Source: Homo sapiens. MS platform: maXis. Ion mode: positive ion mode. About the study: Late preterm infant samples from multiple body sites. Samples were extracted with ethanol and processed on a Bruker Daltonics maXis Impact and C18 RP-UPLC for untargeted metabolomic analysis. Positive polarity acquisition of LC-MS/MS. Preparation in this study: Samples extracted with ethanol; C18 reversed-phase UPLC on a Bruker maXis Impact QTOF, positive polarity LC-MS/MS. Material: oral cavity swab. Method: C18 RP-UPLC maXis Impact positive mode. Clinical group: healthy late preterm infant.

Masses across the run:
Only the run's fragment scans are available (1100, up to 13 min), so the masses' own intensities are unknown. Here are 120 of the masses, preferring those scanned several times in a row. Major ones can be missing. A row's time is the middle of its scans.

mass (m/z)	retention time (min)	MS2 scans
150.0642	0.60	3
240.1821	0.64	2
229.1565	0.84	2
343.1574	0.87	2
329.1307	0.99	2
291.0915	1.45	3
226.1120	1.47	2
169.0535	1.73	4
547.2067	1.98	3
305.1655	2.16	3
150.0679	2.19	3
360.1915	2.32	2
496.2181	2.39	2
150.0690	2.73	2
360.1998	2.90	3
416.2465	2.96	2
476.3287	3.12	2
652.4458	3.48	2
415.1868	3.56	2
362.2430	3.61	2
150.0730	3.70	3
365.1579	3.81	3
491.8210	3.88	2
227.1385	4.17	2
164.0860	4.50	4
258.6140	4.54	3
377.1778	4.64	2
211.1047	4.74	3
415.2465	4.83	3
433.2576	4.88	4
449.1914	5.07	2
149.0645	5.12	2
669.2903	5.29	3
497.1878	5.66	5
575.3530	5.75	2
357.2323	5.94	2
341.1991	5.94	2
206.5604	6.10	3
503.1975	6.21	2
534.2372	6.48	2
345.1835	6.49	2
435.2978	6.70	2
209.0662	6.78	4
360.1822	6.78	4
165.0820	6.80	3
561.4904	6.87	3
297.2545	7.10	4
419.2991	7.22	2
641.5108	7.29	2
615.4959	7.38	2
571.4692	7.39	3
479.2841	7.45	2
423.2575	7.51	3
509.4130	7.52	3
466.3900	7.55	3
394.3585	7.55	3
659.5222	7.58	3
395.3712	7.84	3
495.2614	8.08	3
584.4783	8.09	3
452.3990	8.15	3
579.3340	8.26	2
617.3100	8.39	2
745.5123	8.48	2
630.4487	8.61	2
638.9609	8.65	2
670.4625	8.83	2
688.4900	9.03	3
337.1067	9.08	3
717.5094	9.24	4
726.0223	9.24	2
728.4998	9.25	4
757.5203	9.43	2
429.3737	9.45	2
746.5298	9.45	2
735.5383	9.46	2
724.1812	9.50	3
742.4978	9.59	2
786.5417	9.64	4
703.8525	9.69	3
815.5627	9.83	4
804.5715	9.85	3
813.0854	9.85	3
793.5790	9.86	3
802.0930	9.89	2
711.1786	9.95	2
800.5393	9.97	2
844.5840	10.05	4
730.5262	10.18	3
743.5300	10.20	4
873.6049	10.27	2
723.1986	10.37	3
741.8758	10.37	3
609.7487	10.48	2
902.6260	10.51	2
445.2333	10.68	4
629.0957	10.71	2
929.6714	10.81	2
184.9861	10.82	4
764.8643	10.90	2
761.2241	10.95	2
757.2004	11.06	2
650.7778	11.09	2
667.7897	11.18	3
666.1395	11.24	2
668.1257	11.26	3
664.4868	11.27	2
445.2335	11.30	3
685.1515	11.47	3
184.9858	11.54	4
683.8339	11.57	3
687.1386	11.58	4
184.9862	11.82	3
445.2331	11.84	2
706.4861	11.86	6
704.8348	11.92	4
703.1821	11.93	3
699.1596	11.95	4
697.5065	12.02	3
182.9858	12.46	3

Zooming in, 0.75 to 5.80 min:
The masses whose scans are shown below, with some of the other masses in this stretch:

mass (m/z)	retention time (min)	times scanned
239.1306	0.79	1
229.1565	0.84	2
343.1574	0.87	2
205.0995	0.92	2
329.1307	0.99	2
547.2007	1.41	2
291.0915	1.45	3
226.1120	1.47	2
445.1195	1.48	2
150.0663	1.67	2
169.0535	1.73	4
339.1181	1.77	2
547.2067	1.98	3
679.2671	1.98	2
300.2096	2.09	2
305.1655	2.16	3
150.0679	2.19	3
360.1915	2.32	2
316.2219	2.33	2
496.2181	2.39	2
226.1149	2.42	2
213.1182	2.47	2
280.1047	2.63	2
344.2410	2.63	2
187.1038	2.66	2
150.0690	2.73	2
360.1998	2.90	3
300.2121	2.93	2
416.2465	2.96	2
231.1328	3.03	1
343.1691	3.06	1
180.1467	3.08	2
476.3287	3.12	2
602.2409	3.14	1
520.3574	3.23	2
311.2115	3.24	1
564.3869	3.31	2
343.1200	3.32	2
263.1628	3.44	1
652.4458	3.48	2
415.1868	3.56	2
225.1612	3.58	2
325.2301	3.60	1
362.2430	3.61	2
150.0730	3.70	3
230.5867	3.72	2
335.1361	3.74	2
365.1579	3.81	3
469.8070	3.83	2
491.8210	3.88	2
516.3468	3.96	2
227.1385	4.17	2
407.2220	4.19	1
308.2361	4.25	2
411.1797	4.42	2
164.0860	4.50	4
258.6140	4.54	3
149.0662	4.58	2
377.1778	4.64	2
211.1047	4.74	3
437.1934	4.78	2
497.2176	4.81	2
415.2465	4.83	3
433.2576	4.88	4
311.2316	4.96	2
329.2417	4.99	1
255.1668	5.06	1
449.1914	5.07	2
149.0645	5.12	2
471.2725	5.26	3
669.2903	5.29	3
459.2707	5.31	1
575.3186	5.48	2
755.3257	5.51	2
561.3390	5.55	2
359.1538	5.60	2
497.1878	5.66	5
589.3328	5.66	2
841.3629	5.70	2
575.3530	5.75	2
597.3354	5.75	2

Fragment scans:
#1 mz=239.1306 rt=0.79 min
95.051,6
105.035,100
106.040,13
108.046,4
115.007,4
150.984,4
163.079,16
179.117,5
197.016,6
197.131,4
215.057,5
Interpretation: C13H19O4+; most likely C13H18O4 as [M+H]+. No structure assigned. A better scan would help confirm this. Confidence 0.92.

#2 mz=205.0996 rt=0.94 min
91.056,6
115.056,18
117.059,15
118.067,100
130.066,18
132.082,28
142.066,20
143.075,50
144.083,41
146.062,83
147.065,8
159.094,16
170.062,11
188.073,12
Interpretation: Precursor loses NH3 to 188.073, H2O + NH3 to 170.062, CH2O2 to 159.094, C2H5NO2 to 130.066. Likely Tryptophan, NC(Cc1c[nH]c2ccccc12)C(=O)O (C11H12N2O2, [M+H]+). Confidence 0.72.
Chance of each structure for C11H12N2O2 [M+H]+: Tryptophan, NC(Cc1c[nH]c2ccccc12)C(=O)O: 0.72 | other: 0.28

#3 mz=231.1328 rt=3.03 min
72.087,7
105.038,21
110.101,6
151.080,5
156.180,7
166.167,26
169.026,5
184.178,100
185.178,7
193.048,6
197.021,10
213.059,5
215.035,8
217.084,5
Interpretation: Best ion formula, uncertain: C13H20NaO2+. This ion alone may not settle the call. Much of the strong signal is not assigned to this ion.

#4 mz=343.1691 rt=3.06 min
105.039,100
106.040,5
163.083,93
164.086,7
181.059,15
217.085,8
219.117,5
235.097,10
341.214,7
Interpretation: Best ion formula, uncertain: C19H23N2O4+. A better scan would help confirm this. Much of the strong signal is not assigned to this ion.

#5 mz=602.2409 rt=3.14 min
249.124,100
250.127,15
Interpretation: Ranked ion formulas (unconfirmed): C34H36NO9+, score 0.09.

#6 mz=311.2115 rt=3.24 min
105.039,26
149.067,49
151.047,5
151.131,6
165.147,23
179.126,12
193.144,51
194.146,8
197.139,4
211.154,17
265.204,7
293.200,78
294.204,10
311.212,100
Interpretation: Precursor loses H2O to 293.200. Ranked ion formulas (unconfirmed): C15H27N4O3+, score 0.40.

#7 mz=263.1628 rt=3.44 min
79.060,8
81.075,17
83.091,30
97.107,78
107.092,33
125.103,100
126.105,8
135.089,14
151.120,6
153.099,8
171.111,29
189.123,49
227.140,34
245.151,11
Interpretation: Precursor loses H2O to 245.151, 2 H2O to 227.140.

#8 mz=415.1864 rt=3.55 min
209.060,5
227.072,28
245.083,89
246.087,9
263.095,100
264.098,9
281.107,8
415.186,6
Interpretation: Ranked ion formulas (unconfirmed): C22H27N2O6+, score 0.28.

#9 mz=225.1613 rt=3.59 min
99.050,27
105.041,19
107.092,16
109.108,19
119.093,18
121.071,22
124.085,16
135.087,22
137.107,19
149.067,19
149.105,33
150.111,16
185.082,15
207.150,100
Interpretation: Precursor loses H2O to 207.150.

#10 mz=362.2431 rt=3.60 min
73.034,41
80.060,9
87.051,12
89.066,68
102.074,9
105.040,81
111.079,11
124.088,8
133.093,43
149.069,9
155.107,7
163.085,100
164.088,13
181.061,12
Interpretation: Best ion formula, uncertain: C20H32N3O3+. This ion alone may not settle the call. Much of the strong signal is not assigned to this ion.

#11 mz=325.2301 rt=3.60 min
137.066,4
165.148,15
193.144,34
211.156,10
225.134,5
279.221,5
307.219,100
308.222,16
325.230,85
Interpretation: Precursor loses H2O to 307.219. Ranked ion formulas (unconfirmed): C21H29N2O+, score 0.51. If right, neutral C21H28N2O, [M+H]+.

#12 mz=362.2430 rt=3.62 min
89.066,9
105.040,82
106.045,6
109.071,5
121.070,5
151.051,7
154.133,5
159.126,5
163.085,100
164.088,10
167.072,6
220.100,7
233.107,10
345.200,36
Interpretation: Best ion formula, uncertain: C20H32N3O3+. This ion alone may not settle the call. Much of the strong signal is not assigned to this ion.

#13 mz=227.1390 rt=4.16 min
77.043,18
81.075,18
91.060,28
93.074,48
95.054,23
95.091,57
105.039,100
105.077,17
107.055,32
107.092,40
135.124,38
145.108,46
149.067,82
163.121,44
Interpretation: Precursor loses CH2O2 + H2O to 163.121. Best ion formula, uncertain: C11H19N2O3+. The call may need more than this one scan. Much of the strong signal is not assigned to this ion.

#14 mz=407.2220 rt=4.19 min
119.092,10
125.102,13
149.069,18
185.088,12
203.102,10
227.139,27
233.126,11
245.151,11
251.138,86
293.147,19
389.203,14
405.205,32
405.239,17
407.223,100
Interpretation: C18H32N4NaO5+; most likely C18H32N4O5 as [M+Na]+. No structure assigned. This ion alone may not settle the call. Confidence 0.75.

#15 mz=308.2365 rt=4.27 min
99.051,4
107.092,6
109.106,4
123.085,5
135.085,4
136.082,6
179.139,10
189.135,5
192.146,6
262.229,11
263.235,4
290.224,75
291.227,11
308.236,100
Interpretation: Precursor loses H2O to 290.224, CH2O2 to 262.229. Ranked ion formulas (unconfirmed): C17H30N3O2+, score 0.13.

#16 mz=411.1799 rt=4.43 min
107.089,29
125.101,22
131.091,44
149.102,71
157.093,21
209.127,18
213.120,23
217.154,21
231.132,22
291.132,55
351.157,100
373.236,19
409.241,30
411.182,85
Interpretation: Precursor loses C2H4O2 to 351.157.

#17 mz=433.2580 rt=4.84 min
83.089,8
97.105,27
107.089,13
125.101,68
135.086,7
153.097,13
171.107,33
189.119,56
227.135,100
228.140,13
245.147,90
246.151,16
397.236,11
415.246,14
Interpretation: Precursor loses H2O to 415.246, 2 H2O to 397.236.

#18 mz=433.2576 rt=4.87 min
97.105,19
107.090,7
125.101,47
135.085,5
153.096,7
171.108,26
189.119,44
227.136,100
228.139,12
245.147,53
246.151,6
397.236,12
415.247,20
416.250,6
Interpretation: Precursor loses H2O to 415.247, 2 H2O to 397.236.

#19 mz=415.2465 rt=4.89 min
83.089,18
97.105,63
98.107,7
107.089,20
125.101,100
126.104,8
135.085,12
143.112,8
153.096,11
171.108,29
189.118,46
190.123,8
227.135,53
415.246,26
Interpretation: Best ion formula, uncertain: C23H36NaO5+. This ion alone may not settle the call. Much of the strong signal is not assigned to this ion.

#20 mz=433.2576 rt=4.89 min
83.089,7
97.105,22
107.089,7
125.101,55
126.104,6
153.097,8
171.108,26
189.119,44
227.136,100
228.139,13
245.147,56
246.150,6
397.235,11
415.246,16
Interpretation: Precursor loses H2O to 415.246, 2 H2O to 397.235.

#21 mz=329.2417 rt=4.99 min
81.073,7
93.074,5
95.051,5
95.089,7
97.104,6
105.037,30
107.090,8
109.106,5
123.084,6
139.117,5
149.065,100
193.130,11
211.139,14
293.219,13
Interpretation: Precursor loses 2 H2O to 293.219. Best ion formula, uncertain: C17H33N2O4+. The call may need more than this one scan. Much of the strong signal is not assigned to this ion.

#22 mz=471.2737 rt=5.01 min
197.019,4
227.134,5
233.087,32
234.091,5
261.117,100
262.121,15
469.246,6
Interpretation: Best ion formula, uncertain: C26H40NaO6+. This ion alone may not settle the call. Much of the strong signal is not assigned to this ion.

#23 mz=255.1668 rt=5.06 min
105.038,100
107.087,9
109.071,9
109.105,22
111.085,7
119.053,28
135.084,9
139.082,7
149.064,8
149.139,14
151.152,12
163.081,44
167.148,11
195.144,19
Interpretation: Precursor loses C2H4O2 to 195.144. Small ions: 149.139 C5H17N4O+.

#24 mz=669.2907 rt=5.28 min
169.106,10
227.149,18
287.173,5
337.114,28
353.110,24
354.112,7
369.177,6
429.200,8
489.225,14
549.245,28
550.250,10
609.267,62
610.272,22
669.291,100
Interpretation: Precursor loses C2H4O2 to 609.267, C6H12O6 to 489.225.

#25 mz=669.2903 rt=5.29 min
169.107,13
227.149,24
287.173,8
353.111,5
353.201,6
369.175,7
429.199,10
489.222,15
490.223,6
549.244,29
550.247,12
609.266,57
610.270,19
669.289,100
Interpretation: Precursor loses C2H4O2 to 609.266, C6H12O6 to 489.222.

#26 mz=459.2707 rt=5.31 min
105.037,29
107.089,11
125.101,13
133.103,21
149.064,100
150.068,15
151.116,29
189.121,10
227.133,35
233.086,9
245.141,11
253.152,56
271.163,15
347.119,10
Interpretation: No annotation.

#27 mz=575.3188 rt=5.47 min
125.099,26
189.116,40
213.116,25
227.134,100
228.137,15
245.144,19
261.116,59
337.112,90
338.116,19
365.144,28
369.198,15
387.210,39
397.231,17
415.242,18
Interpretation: No annotation.

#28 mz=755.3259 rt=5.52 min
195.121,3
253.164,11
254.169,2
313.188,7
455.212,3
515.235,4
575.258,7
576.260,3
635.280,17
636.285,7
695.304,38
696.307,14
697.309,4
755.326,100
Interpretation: Precursor loses C2H4O2 to 695.304, C6H12O6 to 575.258.

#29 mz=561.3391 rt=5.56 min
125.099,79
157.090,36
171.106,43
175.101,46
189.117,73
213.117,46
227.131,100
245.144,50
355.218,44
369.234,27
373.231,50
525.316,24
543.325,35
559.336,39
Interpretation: Precursor loses H2O to 543.325, 2 H2O to 525.316.

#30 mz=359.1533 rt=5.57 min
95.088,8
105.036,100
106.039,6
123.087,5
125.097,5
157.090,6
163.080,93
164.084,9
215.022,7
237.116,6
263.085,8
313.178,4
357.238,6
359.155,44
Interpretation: Ranked ion formulas (unconfirmed): C18H23N4O2S+, score 0.34.

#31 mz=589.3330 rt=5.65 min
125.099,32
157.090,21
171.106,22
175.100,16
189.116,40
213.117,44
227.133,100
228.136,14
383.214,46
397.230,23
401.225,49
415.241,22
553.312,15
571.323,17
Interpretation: Precursor loses H2O to 571.323, 2 H2O to 553.312.

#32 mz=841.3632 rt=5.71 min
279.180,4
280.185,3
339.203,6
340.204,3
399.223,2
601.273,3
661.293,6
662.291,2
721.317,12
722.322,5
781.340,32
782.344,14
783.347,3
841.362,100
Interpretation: Precursor loses C2H4O2 to 781.340, C6H12O6 to 661.293.

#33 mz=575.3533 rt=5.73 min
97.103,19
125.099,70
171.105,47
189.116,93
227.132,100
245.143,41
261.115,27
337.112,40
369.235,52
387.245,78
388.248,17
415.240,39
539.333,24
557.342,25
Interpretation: Precursor loses H2O to 557.342, 2 H2O to 539.333. Small ions: 97.103 C7H13+. Ranked ion formulas (unconfirmed): C35H47N2O5+, score 0.16.

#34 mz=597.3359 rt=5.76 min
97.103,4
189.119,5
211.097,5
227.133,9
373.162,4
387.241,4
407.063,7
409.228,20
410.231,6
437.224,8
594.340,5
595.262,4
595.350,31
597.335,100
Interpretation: Small ions: 97.103 C7H13+.

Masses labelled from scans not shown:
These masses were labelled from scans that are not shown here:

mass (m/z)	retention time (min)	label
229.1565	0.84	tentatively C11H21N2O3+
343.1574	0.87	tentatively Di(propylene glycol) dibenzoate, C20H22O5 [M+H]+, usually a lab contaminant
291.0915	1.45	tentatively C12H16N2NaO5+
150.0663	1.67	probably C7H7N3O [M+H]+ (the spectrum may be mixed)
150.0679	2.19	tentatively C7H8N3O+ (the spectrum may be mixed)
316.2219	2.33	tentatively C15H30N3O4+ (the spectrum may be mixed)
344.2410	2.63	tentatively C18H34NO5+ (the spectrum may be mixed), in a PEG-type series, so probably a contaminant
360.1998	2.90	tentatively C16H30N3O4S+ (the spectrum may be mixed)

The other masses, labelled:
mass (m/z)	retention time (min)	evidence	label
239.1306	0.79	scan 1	probably C13H18O4 [M+H]+
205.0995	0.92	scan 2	likely Tryptophan, C11H12N2O2 [M+H]+
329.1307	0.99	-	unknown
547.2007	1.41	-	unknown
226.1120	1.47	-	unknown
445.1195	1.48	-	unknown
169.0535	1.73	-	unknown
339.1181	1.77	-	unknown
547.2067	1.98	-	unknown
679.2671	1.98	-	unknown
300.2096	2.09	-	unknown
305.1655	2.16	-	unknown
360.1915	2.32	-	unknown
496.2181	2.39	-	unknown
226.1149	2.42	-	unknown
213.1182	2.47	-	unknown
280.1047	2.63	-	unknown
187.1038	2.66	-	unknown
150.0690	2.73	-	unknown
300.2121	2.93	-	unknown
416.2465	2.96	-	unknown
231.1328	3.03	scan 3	tentatively C13H20NaO2+ (the spectrum may be mixed)
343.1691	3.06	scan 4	tentatively C19H23N2O4+ (the spectrum may be mixed)
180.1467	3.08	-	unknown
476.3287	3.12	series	probably an ethoxylated polymer, one of a series 44.026 Da apart in neutral mass
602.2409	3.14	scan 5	unknown
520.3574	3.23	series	probably an ethoxylated polymer, one of a series 44.026 Da apart in neutral mass
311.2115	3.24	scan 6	unknown
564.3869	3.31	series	probably an ethoxylated polymer, one of a series 44.026 Da apart in neutral mass
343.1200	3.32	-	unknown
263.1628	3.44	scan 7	unknown
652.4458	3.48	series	probably an ethoxylated polymer, one of a series 44.026 Da apart in neutral mass
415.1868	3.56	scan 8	unknown
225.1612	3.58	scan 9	unknown
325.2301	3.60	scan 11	unknown
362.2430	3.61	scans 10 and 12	tentatively C20H32N3O3+ (the spectrum may be mixed)
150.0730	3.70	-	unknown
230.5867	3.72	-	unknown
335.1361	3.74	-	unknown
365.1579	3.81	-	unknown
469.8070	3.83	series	probably an ethoxylated polymer, one of a series 44.026 Da apart in neutral mass
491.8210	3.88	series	probably an ethoxylated polymer, one of a series 44.026 Da apart in neutral mass
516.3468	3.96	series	probably an ethoxylated polymer, one of a series 44.026 Da apart in neutral mass
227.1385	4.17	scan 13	tentatively C11H19N2O3+ (the spectrum may be mixed)
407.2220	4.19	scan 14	probably C18H32N4O5 [M+Na]+
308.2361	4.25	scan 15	unknown
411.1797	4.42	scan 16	unknown
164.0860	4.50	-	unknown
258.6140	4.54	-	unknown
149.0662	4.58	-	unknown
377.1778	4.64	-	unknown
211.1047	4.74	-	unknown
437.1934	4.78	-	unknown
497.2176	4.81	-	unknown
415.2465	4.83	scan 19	tentatively C23H36NaO5+ (the spectrum may be mixed)
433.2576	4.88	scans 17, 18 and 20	unknown
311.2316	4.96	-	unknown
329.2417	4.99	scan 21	tentatively C17H33N2O4+ (the spectrum may be mixed)
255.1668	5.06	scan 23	unknown
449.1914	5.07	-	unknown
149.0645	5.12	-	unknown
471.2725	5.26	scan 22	tentatively C26H40NaO6+ (the spectrum may be mixed)
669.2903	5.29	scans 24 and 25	unknown
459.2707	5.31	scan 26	unknown
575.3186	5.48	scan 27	unknown
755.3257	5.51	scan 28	unknown
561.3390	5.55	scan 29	unknown
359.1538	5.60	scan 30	unknown
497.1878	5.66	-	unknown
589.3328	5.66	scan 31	unknown
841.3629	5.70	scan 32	unknown
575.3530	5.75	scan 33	unknown
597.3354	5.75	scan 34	unknown